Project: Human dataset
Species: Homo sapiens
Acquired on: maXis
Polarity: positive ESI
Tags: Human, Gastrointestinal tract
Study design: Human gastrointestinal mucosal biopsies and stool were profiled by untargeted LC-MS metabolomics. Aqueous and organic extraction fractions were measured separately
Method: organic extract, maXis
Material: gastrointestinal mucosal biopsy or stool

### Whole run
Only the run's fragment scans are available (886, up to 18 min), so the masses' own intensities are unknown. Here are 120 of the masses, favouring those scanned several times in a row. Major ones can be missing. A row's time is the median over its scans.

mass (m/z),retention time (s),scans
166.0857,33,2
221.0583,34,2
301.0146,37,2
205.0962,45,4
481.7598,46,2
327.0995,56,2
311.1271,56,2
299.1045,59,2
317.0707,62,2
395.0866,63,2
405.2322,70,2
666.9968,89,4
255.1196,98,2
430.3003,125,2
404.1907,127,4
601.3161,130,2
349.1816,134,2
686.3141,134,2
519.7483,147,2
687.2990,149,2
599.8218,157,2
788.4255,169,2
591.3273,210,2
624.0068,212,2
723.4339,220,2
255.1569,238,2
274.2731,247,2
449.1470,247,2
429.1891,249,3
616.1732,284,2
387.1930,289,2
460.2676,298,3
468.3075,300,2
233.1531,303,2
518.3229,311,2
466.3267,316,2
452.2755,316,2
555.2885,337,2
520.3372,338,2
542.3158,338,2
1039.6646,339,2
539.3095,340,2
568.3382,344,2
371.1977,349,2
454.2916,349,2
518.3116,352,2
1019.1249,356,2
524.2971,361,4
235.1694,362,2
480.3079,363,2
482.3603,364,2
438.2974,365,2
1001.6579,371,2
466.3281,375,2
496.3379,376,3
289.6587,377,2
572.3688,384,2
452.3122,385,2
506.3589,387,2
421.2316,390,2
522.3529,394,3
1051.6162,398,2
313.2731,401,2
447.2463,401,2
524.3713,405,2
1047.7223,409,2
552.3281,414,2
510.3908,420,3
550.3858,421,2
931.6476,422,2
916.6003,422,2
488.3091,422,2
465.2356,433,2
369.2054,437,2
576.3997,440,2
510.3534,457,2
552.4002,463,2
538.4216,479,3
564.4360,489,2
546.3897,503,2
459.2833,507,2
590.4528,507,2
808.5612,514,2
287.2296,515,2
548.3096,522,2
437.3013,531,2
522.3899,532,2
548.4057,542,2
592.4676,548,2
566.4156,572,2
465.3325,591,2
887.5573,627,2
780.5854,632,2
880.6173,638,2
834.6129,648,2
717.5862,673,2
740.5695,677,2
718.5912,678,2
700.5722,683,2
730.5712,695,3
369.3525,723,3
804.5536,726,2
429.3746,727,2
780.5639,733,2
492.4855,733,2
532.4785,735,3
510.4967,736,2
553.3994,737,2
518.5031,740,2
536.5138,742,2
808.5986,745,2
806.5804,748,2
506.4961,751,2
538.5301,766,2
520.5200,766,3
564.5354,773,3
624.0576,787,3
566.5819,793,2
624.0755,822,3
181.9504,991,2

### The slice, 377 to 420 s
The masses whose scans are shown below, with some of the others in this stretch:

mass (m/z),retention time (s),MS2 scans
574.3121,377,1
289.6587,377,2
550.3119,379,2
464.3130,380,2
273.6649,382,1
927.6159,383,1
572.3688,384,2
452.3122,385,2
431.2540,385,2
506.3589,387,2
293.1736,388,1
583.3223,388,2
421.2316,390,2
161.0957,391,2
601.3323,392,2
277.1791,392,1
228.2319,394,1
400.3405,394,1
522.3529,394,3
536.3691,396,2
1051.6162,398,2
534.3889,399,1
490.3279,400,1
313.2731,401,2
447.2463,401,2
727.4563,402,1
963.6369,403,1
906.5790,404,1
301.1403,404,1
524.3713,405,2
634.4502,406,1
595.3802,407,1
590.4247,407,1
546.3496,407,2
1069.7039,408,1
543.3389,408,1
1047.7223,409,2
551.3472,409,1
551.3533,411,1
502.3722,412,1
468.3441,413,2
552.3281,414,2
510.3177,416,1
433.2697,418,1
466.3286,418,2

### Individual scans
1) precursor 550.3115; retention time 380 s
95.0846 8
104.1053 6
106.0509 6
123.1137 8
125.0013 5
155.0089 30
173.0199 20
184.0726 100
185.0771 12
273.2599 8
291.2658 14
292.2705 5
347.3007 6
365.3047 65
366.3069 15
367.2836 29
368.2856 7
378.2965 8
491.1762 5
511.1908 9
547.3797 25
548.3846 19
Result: Tentatively the lipid LPS 20:2 (C26H48NO9P, [M+H]+).
Peak assignments:
m/z 367.2836 C22H39O4+
m/z 365.3047 C23H41O3+
m/z 291.2658 C20H35O+
m/z 184.0726 C5H15NO4P+
m/z 173.0199 C3H10O6P+
m/z 155.0089 C3H8O5P+
m/z 95.0846 C7H11+

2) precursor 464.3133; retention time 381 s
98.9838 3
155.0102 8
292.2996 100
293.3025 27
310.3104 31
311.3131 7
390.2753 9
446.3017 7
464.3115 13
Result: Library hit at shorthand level: LPE O-18:2 | C23H46NO6P | [M+H]+.
Peak assignments:
m/z 464.3115 C23H47NO6P+ (precursor)
m/z 446.3017 C23H45NO5P+ (H2O lost)
m/z 390.2753 C20H41NO4P+ (C3H6O2 lost)
m/z 310.3104 C20H40NO+
m/z 292.2996 C20H38N+
m/z 155.0102 C3H8O5P+

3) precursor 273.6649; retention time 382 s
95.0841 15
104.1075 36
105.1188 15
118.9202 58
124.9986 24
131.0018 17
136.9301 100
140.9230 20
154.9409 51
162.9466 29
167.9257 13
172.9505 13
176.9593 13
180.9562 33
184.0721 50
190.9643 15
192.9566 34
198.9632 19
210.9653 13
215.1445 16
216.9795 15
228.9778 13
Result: Reads as inorganic or metal-containing ion.

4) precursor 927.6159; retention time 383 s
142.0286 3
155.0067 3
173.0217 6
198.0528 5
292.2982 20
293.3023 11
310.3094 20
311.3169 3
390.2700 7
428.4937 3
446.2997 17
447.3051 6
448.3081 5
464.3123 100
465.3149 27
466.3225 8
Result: Elutes with scan 2, and together they fit one molecule, C23H46NO6P, as [M+H]+ there and [2M+H]+ here. The ion is then C46H93N2O12P2+.
Peak assignments:
m/z 448.3081 C23H48NO3P2+
m/z 446.2997 C23H45NO5P+
m/z 310.3094 C20H40NO+
m/z 292.2982 C20H38N+
m/z 198.0528 C5H13NO5P+

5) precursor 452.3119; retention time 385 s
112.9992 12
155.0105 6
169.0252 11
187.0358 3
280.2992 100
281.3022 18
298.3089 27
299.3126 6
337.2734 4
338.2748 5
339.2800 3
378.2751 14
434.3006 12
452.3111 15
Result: Likely the lipid LPE O-17:1 (C22H46NO6P, [M+H]+).
Peak assignments:
m/z 452.3111 C22H47NO6P+ (precursor)
m/z 434.3006 C22H45NO5P+ (H2O lost)
m/z 378.2751 C19H41NO4P+ (C3H6O2 lost)
m/z 298.3089 C19H40NO+
m/z 280.2992 C19H38N+
m/z 169.0252 C4H10O5P+
m/z 155.0105 C3H8O5P+
m/z 112.9992 CH6O4P+

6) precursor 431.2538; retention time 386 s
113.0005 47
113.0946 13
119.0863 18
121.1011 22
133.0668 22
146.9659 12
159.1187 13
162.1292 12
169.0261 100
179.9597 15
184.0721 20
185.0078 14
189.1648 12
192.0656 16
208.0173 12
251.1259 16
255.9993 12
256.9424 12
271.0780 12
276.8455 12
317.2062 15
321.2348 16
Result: Small ions: 121.1011 C9H13+.

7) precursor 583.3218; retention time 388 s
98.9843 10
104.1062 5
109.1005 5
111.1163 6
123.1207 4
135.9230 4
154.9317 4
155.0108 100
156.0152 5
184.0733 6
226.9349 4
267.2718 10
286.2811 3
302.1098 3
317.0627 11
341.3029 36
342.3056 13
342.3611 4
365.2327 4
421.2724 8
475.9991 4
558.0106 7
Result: Ion formula probably C32H48NaO8+. This scan alone may not settle the call.

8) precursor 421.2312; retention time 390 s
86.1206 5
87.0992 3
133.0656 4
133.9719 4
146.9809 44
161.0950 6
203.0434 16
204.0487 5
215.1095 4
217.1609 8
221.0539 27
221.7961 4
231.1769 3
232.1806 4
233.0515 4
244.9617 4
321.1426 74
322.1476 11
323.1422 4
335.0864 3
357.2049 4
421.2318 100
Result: [M+Na]+ of C18H39O7P; best candidate, uncertain: Tri(butoxyethyl)phosphate, CCCCOCCOP(=O)(OCCOCCCC)OCCOCCCC. Class: Organic phosphoric acids and derivatives.
Structure candidates for C18H39O7P [M+Na]+, most likely first:
Tri(butoxyethyl)phosphate, CCCCOCCOP(=O)(OCCOCCCC)OCCOCCCC (63%)
not listed (37%)
Peak assignments:
m/z 421.2318 C18H39NaO7P+ (precursor)
m/z 321.1426 C12H27NaO6P+
m/z 221.0539 C6H15NaO5P+
m/z 203.0434 C6H13NaO4P+
m/z 161.0950 C11H13O+
m/z 146.9809 C2H5NaO4P+

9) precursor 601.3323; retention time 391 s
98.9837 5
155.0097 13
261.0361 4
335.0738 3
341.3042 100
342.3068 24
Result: Tentatively the lipid LPI 18:0 (C27H53O12P, [M+H]+).
Peak assignments:
m/z 341.3042 C21H41O3+
m/z 261.0361 C6H14O9P+
m/z 155.0097 C3H8O5P+
m/z 98.9837 H4O4P+

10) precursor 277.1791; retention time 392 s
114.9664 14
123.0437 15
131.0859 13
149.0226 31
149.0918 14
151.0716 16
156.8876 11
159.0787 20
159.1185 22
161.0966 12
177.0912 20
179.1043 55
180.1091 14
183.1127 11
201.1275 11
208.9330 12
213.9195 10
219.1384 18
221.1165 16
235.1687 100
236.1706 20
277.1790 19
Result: The ion is C17H25O3+.

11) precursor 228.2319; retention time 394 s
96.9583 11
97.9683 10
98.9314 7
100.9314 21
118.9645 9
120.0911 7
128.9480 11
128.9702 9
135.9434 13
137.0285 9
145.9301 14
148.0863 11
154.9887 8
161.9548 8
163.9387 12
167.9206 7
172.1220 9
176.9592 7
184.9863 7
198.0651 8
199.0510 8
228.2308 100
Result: Ion formula probably C14H30NO+.

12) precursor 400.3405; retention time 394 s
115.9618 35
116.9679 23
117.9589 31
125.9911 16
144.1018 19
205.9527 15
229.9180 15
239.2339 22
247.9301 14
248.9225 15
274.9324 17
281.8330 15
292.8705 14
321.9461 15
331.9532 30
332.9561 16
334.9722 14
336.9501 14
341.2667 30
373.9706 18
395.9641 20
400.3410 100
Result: Ion formula probably C23H46NO4+. Much of the strong signal is not assigned to this ion.

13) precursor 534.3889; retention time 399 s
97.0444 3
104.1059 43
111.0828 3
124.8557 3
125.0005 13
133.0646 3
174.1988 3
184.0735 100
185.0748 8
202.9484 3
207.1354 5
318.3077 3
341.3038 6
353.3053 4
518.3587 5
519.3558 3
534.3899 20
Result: C28H57NO6P+; most likely C28H56NO6P as [M+H]+. No structure assigned.
Peak assignments:
m/z 534.3899 C28H57NO6P+ (precursor)
m/z 518.3587 C27H53NO6P+ (CH4 lost)
m/z 353.3053 C22H41O3+
m/z 341.3038 C21H41O3+
m/z 184.0735 C5H15NO4P+
m/z 104.1059 C5H14NO+

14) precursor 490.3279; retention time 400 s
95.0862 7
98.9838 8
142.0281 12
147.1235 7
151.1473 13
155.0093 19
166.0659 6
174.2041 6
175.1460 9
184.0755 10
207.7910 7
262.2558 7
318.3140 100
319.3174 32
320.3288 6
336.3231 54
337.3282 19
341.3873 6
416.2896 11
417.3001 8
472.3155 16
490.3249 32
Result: Ion formula probably C25H49NO6P+.
Peak assignments:
m/z 490.3249 C25H49NO6P+ (precursor)
m/z 472.3155 C25H47NO5P+ (H2O lost)
m/z 416.2896 C22H43NO4P+ (C3H6O2 lost)
m/z 336.3231 C22H42NO+
m/z 320.3288 C22H42N+
m/z 318.3140 C22H40N+
m/z 184.0755 C12H10NO+
m/z 155.0093 C3H8O5P+
m/z 151.1473 C11H19+
m/z 98.9838 H4O4P+

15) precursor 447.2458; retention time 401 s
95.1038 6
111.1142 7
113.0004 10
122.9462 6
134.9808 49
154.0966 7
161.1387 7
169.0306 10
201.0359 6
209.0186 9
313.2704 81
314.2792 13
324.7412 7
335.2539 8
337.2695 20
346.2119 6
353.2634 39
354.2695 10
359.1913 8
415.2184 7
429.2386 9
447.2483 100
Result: C20H41NaO7P+; most likely C20H41O7P as [M+Na]+. No structure assigned. This scan alone may not settle the call.
Structure candidates for C20H41O7P [M+Na]+, most likely first:
CCCCCCCCCCCCCCCC(=O)OCC(O)COP(=O)(O)OC (25%)
not listed (75%)
Peak assignments:
m/z 447.2483 C20H41NaO7P+ (precursor)
m/z 415.2184 C19H37NaO6P+ (CH4O lost)
m/z 353.2634 C19H38NaO4+ (CH3O3P lost)
m/z 337.2695 C19H38NaO3+
m/z 335.2539 C19H36NaO3+
m/z 209.0186 C4H11NaO6P+
m/z 134.9808 CH5NaO4P+

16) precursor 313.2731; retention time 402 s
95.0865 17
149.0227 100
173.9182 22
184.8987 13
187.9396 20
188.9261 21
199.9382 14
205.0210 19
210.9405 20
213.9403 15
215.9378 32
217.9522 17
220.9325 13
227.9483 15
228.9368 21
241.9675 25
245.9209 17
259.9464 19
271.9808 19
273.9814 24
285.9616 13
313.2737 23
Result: Ion formula probably C19H37O3+. Much of the strong signal is not assigned to this ion.

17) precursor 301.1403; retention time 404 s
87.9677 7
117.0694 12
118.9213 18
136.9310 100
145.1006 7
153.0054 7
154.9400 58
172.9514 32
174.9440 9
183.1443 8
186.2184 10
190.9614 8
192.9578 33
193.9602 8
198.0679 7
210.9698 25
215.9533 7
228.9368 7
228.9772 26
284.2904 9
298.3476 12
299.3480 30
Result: Small ions: 145.1006 C11H13+, 117.0694 C9H9+.

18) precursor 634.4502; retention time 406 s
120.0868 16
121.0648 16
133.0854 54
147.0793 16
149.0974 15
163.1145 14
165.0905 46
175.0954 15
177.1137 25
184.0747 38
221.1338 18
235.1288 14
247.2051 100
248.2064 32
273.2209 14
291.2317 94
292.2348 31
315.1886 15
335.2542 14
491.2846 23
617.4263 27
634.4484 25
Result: Small ions: 121.0648 C8H9O+.

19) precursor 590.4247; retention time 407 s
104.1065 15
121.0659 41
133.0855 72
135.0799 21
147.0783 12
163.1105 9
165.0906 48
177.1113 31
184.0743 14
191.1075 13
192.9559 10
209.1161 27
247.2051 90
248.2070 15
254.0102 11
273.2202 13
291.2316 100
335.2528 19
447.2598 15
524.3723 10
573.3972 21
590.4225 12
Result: [M+NH4]+ of C31H56O9; a weak lead is CCCCCCCCCc1ccc(OCCOCCOCCOCCOCCOCCOCCOCCO)cc1 or something close to it. Class: Benzene and substituted derivatives.
Structure candidates for C31H56O9 [M+NH4]+, most likely first:
CCCCCCC(C)(C)c1ccc(OCCOCCOCCOCCOCCOCCOCCOCCO)cc1 (19%)
CCCCCCCCCc1ccc(OCCOCCOCCOCCOCCOCCOCCOCCO)cc1 (19%)
not listed (62%)
Peak assignments:
m/z 590.4225 C31H60NO9+ (precursor)
m/z 573.3972 C31H57O9+ (NH3 lost)
m/z 291.2316 C19H31O2+
m/z 273.2202 C19H29O+
m/z 247.2051 C17H27O+
m/z 209.1161 C12H17O3+
m/z 165.0906 C10H13O2+
m/z 163.1105 C11H15O+
m/z 135.0799 C9H11O+

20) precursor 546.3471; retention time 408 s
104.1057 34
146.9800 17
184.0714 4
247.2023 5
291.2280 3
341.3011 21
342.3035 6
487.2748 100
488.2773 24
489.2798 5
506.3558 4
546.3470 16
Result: Losses from the precursor: C3H9N to 487.2748. Small ions: 104.1057 C5H14NO+. Possible markers: 104.1057 (choline).

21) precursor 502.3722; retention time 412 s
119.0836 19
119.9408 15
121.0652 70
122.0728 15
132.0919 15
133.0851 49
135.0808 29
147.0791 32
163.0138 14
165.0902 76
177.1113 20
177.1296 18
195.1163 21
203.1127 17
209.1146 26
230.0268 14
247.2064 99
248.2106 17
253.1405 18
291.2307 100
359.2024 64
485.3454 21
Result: The ion is C27H52NO7+.

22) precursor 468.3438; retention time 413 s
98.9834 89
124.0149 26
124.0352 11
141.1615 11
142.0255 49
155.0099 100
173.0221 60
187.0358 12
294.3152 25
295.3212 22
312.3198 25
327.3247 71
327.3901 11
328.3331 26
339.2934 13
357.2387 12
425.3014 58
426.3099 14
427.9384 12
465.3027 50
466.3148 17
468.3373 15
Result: Ion formula probably C23H51NO6P+.
Peak assignments:
m/z 425.3014 C21H46O6P+ (C2H5N lost)
m/z 357.2387 C16H38O6P+
m/z 327.3247 C21H43O2+
m/z 294.3152 C20H40N+
m/z 187.0358 C4H12O6P+
m/z 155.0099 C3H8O5P+
m/z 142.0255 C2H9NO4P+
m/z 124.0149 C2H7NO3P+
m/z 98.9834 H4O4P+

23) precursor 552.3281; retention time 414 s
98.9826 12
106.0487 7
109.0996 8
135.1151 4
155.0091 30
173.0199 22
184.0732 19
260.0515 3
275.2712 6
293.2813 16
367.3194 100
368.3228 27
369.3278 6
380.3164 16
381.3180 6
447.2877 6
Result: Tentatively the lipid LPS 20:1 (C26H50NO9P, [M+H]+).
Peak assignments:
m/z 447.2877 C23H44O6P+
m/z 380.3164 C23H42NO3+
m/z 367.3194 C23H43O3+
m/z 293.2813 C20H37O+
m/z 275.2712 C20H35+
m/z 184.0732 C5H15NO4P+
m/z 173.0199 C3H10O6P+
m/z 155.0091 C3H8O5P+
m/z 106.0487 C3H8NO3+

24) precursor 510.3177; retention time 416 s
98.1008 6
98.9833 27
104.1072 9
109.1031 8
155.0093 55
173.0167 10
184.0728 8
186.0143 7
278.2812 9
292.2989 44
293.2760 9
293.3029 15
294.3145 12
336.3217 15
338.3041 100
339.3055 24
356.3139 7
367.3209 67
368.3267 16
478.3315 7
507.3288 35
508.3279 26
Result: C24H49NO8P+; most likely C24H48NO8P as [M+H]+. No structure assigned. Class: Glycerophospholipids.
Peak assignments:
m/z 367.3209 C23H43O3+
m/z 356.3139 C21H42NO3+
m/z 338.3041 C21H40NO2+
m/z 294.3145 C20H40N+
m/z 292.2989 C20H38N+
m/z 184.0728 C5H15NO4P+
m/z 155.0093 C3H8O5P+
m/z 104.1072 C5H14NO+
m/z 98.9833 H4O4P+

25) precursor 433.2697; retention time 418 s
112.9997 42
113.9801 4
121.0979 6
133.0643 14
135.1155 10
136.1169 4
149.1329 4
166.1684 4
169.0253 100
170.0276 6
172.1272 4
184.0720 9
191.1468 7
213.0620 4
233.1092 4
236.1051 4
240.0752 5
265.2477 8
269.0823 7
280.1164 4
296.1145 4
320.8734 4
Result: Ion formula probably C22H42O6P+.
Peak assignments:
m/z 169.0253 C4H10O5P+
m/z 135.1155 C10H15+
m/z 133.0643 C9H9O+
m/z 112.9997 CH6O4P+

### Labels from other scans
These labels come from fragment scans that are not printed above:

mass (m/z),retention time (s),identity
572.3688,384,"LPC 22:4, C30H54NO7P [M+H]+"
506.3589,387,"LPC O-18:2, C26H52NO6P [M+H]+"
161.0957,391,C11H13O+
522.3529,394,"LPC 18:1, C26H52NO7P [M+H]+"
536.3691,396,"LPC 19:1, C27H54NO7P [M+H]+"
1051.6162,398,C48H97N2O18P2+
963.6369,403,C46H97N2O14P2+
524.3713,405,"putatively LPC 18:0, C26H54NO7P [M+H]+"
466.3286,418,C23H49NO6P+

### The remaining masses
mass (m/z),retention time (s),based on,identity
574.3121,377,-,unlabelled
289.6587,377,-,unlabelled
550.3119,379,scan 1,"tentatively LPS 20:2, C26H48NO9P [M+H]+"
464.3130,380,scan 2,"putatively LPE O-18:2, C23H46NO6P [M+H]+"
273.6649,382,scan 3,probably an inorganic or metal-containing ion
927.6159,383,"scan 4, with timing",probably [2M+H]+ of the molecule that gives 464.3130 (putatively LPE O-18:2)
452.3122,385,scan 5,"likely LPE O-17:1, C22H46NO6P [M+H]+"
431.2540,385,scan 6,unlabelled
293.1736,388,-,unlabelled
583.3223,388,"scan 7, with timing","tentatively C32H48NaO8+, though it may just be [M+H-H2O]+ of the molecule that gives 601.3323 (tentatively LPI 18:0)"
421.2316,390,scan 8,"tentatively Tri(butoxyethyl)phosphate, C18H39O7P [M+Na]+, usually a lab contaminant"
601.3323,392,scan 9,"tentatively LPI 18:0, C27H53O12P [M+H]+"
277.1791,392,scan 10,probably C17H25O3+
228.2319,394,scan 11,tentatively C14H30NO+
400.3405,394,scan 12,tentatively C23H46NO4+ (the spectrum may be mixed)
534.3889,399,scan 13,probably C28H56NO6P [M+H]+
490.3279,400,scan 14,tentatively C25H49NO6P+
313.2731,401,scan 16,tentatively C19H37O3+ (the spectrum may be mixed)
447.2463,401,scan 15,probably C20H41O7P [M+Na]+
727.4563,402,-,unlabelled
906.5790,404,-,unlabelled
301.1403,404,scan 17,unlabelled
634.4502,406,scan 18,unlabelled
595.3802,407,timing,"probably [M+Na]+ of the molecule that gives 590.4247 (tentatively CCCCCCCCCc1ccc(OCCOCCOCCOCCOCCOCCOCCOCCO)cc1 or an isomer), usually a lab contaminant"
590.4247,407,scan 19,"tentatively CCCCCCCCCc1ccc(OCCOCCOCCOCCOCCOCCOCCOCCO)cc1 or an isomer, C31H56O9 [M+NH4]+, usually a lab contaminant"
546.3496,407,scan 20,unlabelled
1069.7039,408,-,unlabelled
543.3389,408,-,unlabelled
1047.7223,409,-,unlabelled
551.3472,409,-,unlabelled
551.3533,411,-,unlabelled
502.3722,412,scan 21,probably C27H52NO7+
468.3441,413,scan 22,tentatively C23H51NO6P+
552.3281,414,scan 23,"tentatively LPS 20:1, C26H50NO9P [M+H]+"
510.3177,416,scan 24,probably C24H48NO8P [M+H]+
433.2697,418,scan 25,tentatively C22H42O6P+

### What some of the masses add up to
- At 380 s, 2 masses probably come from one molecule, putatively LPE O-18:2 (C23H46NO6P): 464.3130 [M+H]+ and 927.6159 [2M+H]+.
- At 407 s, 2 masses probably come from one molecule, tentatively CCCCCCCCCc1ccc(OCCOCCOCCOCCOCCOCCOCCOCCO)cc1 or an isomer (C31H56O9), usually a lab contaminant: 590.4247 [M+NH4]+ and 595.3802 [M+Na]+.